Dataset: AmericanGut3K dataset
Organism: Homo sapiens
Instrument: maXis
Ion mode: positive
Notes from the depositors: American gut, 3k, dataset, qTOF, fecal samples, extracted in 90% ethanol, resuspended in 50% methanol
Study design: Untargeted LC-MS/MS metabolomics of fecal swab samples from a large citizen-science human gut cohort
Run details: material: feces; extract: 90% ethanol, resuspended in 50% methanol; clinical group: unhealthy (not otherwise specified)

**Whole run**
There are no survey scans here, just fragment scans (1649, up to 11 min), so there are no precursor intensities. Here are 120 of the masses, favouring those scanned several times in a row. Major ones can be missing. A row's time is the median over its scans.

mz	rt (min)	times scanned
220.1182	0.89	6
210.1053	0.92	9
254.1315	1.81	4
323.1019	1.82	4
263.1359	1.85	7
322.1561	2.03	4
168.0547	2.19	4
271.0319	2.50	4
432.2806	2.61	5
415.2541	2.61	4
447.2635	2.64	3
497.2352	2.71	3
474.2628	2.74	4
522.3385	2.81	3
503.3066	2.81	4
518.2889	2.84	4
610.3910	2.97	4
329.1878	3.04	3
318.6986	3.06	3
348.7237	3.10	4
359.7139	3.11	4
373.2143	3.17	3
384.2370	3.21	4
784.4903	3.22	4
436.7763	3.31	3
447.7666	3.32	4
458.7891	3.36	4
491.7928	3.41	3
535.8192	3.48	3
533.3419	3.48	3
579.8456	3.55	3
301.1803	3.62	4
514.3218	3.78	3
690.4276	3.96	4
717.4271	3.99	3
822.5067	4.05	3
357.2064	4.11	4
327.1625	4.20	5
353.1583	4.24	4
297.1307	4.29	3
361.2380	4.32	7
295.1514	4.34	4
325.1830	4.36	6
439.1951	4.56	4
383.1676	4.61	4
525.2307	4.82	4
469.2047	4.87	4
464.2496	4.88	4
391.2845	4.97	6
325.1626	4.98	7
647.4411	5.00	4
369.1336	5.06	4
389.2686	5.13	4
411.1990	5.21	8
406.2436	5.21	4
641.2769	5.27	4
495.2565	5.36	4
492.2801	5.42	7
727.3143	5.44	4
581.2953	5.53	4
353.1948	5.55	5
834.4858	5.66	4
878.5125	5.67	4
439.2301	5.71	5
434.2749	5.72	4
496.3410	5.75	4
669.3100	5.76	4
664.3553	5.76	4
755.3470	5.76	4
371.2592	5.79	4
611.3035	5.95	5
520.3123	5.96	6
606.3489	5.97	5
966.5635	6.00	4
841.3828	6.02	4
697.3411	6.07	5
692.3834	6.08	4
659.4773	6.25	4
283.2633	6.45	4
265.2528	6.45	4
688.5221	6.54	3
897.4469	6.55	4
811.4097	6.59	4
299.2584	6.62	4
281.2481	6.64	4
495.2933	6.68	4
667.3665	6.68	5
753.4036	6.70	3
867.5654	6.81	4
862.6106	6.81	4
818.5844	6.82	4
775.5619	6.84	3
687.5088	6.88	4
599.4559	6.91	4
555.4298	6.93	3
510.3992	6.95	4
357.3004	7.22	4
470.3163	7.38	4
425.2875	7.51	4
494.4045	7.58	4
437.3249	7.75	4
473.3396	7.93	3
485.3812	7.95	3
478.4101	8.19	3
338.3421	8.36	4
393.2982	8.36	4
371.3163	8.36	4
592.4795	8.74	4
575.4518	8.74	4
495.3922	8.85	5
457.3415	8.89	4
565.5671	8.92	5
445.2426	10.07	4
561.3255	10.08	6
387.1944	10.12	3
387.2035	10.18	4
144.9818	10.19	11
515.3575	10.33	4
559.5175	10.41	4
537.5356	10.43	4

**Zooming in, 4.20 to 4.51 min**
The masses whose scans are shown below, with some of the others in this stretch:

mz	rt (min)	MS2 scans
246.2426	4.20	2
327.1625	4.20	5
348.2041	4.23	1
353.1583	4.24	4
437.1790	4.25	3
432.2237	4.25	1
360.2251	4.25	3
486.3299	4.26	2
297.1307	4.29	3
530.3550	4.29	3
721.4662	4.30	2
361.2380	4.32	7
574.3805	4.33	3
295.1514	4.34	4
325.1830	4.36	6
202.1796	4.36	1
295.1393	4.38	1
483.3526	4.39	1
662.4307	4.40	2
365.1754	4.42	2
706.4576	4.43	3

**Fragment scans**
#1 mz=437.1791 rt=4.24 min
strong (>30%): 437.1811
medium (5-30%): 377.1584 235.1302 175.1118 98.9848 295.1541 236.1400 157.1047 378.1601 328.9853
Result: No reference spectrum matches. No confident formula. Neutral losses: C2H4O2 to 377.1584.

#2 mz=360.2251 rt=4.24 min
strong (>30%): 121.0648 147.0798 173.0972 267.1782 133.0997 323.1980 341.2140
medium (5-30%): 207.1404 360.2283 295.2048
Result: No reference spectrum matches. No confident formula. Low-mass fragments fit 121.0648 C8H9O+.

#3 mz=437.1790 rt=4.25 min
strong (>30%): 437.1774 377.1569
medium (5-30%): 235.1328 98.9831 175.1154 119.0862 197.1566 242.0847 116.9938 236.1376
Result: Tentative composition C20H30NaO9+. This scan alone may not settle the call.
Peak formulas, by exact mass: 119.0862 C9H11+; 235.1328 C14H19O3+; 377.1569 C18H26NaO7+ (loss of C2H4O2); 437.1774 precursor

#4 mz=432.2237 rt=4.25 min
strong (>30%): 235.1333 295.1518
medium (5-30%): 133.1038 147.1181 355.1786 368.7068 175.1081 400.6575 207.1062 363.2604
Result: Tentative composition C20H34NO9+.

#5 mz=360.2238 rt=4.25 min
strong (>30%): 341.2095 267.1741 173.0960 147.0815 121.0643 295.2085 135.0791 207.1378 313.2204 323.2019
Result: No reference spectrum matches. No confident formula.

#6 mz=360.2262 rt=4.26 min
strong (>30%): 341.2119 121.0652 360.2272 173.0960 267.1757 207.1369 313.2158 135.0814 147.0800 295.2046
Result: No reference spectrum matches. No confident formula. Low-mass fragments fit 121.0652 C8H9O+.

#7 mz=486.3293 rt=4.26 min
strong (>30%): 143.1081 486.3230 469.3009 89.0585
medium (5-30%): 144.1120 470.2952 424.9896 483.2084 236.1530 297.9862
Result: Tentative composition C22H48NO10+. This scan alone may not settle the call.

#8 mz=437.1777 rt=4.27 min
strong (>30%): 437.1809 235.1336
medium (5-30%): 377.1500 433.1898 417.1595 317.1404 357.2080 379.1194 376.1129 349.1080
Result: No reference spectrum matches. No confident formula.

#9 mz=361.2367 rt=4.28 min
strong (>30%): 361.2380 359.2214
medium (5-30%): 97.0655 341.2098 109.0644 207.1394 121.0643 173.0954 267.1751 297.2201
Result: Likely formula C22H32O4 ([M+H]+, ion C22H33O4+). Likely class: Steroids and steroid derivatives.
Possible structures for C22H32O4 [M+H]+ (probability): 9alpha-hydroxy-3-oxo-23,24-bisnorchol-4-en-22-oate, CC(C(=O)O)C1CCC2C3CCC4=CC(=O)CCC4(C)C3(O)CCC12C 0.06; CC1CC2C3CCC4=CC(=O)CCC4(C)C3CCC2(C)C1C(O)C(=O)O 0.05; something else 0.89
Peak formulas, by exact mass: 97.0655 C6H9O+; 109.0644 C7H9O+; 121.0643 C8H9O+; 173.0954 C12H13O+ (loss of C10H20O3); 267.1751 C19H23O+; 297.2201 C21H29O+ (loss of CH2O2 + H2O); 361.2380 precursor

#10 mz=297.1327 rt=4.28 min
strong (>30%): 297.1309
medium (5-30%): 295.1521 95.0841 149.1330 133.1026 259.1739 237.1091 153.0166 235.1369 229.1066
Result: Tentative composition C13H22NaO6+. This scan alone may not settle the call.

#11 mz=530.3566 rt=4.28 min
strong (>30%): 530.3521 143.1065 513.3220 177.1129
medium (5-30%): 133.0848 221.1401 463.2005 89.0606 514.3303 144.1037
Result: Tentative composition C24H52NO11+. This scan alone may not settle the call.

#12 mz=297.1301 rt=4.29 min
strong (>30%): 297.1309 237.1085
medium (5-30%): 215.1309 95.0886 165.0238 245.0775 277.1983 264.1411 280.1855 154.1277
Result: Tentative composition C13H22NaO6+. This scan alone may not settle the call.

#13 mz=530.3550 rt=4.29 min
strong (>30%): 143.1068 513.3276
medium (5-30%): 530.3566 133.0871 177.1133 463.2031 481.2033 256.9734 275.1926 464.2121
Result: [M+NH4]+ of C24H48O11; best candidate, uncertain: CCCCCC(=O)OCCOCCOCCOCCOCCOCCOCCOCCOCCO. This scan alone may not settle the call.
Possible structures for C24H48O11 [M+NH4]+ (probability): CCCCCC(=O)OCCOCCOCCOCCOCCOCCOCCOCCOCCO 0.65; something else 0.35
Peak formulas, by exact mass: 143.1068 C8H15O2+; 513.3276 C24H49O11+ (loss of NH3); 530.3566 precursor

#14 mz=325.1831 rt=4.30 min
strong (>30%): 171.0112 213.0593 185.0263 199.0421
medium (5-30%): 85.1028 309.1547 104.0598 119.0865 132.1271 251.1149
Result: Composition C18H29O3S+; not identified further.

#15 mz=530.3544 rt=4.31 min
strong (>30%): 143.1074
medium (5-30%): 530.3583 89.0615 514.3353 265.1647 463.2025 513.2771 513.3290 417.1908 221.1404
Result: Composition C24H52NO11+; not identified further. This scan alone may not settle the call.

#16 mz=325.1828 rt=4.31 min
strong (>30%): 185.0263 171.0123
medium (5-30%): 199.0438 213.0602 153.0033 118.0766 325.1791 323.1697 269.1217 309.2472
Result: Tentative composition C18H29O3S+.

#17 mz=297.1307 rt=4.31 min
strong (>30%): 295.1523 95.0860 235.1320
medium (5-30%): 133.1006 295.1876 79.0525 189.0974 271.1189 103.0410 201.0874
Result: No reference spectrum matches. No confident formula. Low-mass fragments fit 95.0860 C7H11+.

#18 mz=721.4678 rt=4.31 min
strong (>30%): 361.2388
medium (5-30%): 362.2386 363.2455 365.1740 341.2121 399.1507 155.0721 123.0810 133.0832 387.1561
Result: Elutes with scan 9, and the two masses fit one molecule, C22H32O4, as [M+H]+ there and [2M+H]+ here. The ion is then C44H65O8+.
Peak formulas, by exact mass: 123.0810 C8H11O+; 341.2121 C22H29O3+; 361.2388 C22H33O4+; 365.1740 C23H25O4+; 387.1561 C25H23O4+

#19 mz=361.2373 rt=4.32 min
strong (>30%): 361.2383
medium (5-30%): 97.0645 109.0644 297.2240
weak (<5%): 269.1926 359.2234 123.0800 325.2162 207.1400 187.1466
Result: Composition C22H33O4+; not identified further. This scan alone may not settle the call.
Possible structures for C22H32O4 [M+H]+ (probability): CC(=O)OC1(O)CCC2C3C(C)CC4=CC(=O)CCC4(C)C3CCC21C 0.04; CC12CCC(=O)C=C1CCC1C2CCC2(C)C1CCC2(O)CCC(=O)O 0.03; COC1(C(=O)CO)CCC2C3CCC4=CC(=O)CCC4(C)C3CCC21C 0.03; CC12CCC(=O)C=C1CCC1C2CCC2(C)C(C(O)CC(=O)O)CCC12 0.03; something else 0.87
Peak formulas, by exact mass: 97.0645 C6H9O+; 109.0644 C7H9O+; 123.0800 C8H11O+; 187.1466 C14H19+ (loss of C8H14O4); 325.2162 C22H29O2+ (loss of 2 H2O); 361.2383 precursor

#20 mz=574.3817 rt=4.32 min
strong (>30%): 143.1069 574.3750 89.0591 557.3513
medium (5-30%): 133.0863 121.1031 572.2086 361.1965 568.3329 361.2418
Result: Tentative composition C26H56NO12+. This scan alone may not settle the call.
Peak formulas, by exact mass: 89.0591 C4H9O2+; 143.1069 C8H15O2+; 557.3513 C26H53O12+ (loss of NH3); 574.3750 precursor

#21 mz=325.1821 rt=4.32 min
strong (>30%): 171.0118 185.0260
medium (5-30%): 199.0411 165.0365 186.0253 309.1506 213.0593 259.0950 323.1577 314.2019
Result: Tentative composition C18H29O3S+.
Peak formulas, by exact mass: 165.0365 C9H9OS+ (loss of C9H20O2); 171.0118 C7H7O3S+ (loss of C11H22); 185.0260 C8H9O3S+ (loss of C10H20); 199.0411 C9H11O3S+ (loss of C9H18); 309.1506 C17H25O3S+ (loss of CH4)

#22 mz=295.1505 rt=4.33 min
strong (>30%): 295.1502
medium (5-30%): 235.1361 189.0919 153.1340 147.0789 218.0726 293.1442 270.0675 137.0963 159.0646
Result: Tentative composition C14H24NaO5+. This scan alone may not settle the call.

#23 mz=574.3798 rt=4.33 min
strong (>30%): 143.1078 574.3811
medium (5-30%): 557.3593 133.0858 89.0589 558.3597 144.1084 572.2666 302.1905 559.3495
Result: Tentative composition C26H56NO12+. This scan alone may not settle the call.

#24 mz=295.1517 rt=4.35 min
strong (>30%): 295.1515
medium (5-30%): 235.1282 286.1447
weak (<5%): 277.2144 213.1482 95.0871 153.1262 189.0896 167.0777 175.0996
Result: Tentative composition C14H24NaO5+.

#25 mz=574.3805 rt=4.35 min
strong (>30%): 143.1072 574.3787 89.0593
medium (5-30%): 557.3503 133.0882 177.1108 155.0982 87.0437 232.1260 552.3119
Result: Composition C26H56NO12+; not identified further. This scan alone may not settle the call.
Peak formulas, by exact mass: 87.0437 C4H7O2+; 89.0593 C4H9O2+; 143.1072 C8H15O2+; 557.3503 C26H53O12+ (loss of NH3); 574.3787 precursor

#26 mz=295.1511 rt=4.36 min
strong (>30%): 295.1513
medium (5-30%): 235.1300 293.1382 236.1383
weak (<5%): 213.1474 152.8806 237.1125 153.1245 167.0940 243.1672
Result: Tentative composition C14H24NaO5+.

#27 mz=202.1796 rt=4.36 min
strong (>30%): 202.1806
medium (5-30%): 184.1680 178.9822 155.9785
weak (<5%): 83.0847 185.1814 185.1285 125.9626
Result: Likely formula C11H23NO2 ([M+H]+, ion C11H24NO2+).

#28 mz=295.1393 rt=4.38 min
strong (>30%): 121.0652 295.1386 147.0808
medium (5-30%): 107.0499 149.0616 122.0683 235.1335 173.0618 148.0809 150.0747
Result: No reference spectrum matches. Candidate ion formulas, none certain: C13H19N4O4+ 0.10.

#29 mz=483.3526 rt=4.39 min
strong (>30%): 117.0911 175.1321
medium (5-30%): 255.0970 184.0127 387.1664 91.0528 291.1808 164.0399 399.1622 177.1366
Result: [M+H]+ of C24H50O9, probably PPG (8), CC(O)COC(C)COC(C)COC(C)COC(C)COC(C)COC(C)COC(C)CO. Likely class: Organooxygen compounds.
Possible structures for C24H50O9 [M+H]+ (probability): PPG (8), CC(O)COC(C)COC(C)COC(C)COC(C)COC(C)COC(C)COC(C)CO 0.83; CC(O)COC(C)COC(C)COC(C)COCC(C)OCC(C)OCC(C)OCC(C)O 0.06; something else 0.11
Peak formulas, by exact mass: 117.0911 C6H13O2+; 175.1321 C9H19O3+

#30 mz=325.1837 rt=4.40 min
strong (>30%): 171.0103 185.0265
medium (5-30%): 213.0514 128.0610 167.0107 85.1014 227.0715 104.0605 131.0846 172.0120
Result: Tentative composition C18H29O3S+. Likely class: Benzene and substituted derivatives.
Peak formulas, by exact mass: 85.1014 C6H13+; 128.0610 C10H8+•; 131.0846 C10H11+ (loss of C8H18O3S); 171.0103 C7H7O3S+ (loss of C11H22); 185.0265 C8H9O3S+ (loss of C10H20)

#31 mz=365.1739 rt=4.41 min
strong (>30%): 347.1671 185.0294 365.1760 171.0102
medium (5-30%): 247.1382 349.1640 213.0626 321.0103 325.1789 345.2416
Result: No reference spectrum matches. No confident formula.

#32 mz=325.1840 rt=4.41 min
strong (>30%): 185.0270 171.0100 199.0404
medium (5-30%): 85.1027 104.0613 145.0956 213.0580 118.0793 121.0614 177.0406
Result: Tentative composition C18H29O3S+.
Peak formulas, by exact mass: 104.0613 C8H8+•; 171.0100 C7H7O3S+ (loss of C11H22); 185.0270 C8H9O3S+ (loss of C10H20); 213.0580 C10H13O3S+ (loss of C8H16)

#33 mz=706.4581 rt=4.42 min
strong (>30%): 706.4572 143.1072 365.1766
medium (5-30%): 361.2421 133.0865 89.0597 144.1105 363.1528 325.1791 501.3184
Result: Tentative composition C32H68NO15+. This scan alone may not settle the call.
Peak formulas, by exact mass: 89.0597 C4H9O2+; 143.1072 C8H15O2+; 325.1791 C21H25O3+; 363.1528 C15H25NO9+•; 706.4572 precursor

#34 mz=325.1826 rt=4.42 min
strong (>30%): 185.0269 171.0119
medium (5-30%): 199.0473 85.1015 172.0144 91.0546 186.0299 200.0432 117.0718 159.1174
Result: Likely formula C18H28O3S ([M+H]+, ion C18H29O3S+).

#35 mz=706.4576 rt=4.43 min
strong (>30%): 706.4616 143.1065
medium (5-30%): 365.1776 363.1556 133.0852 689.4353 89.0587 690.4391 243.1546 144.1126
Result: Tentative composition C32H68NO15+. This scan alone may not settle the call.

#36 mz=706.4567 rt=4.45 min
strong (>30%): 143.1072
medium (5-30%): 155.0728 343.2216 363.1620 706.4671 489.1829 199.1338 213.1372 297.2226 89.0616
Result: Tentative composition C32H68NO15+. This scan alone may not settle the call.

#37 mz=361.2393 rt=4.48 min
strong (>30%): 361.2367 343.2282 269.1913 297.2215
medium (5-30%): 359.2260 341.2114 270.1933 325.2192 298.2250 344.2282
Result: Likely formula C22H32O4 ([M+H]+, ion C22H33O4+).

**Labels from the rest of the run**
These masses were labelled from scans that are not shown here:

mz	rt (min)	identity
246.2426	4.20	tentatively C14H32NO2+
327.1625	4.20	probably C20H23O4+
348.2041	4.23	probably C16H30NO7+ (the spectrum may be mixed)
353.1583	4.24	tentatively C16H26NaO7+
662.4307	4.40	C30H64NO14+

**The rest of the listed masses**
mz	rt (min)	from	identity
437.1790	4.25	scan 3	tentatively C20H30NaO9+
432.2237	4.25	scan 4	tentatively C20H34NO9+
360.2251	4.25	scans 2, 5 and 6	unassigned
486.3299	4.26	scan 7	tentatively C22H48NO10+
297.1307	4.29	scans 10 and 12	tentatively C13H22NaO6+
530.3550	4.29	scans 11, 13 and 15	tentatively CCCCCC(=O)OCCOCCOCCOCCOCCOCCOCCOCCOCCO, C24H48O11 [M+NH4]+, usually a lab contaminant
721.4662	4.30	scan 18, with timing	probably [2M+H]+ of the molecule that gives 361.2380 (C22H32O4)
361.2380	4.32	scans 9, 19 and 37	probably C22H32O4 [M+H]+
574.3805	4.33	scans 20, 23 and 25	tentatively C26H56NO12+
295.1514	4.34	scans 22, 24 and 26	tentatively C14H24NaO5+
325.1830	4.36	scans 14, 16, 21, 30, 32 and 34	probably C18H28O3S [M+H]+
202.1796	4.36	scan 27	probably C11H23NO2 [M+H]+
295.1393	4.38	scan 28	unassigned
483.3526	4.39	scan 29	likely PPG (8), C24H50O9 [M+H]+, usually a lab contaminant
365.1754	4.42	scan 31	unassigned
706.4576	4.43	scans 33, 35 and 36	tentatively C32H68NO15+

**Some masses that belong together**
- At 4.32 min, 2 masses probably come from one molecule, C22H32O4: 361.2380 [M+H]+ and 721.4662 [2M+H]+.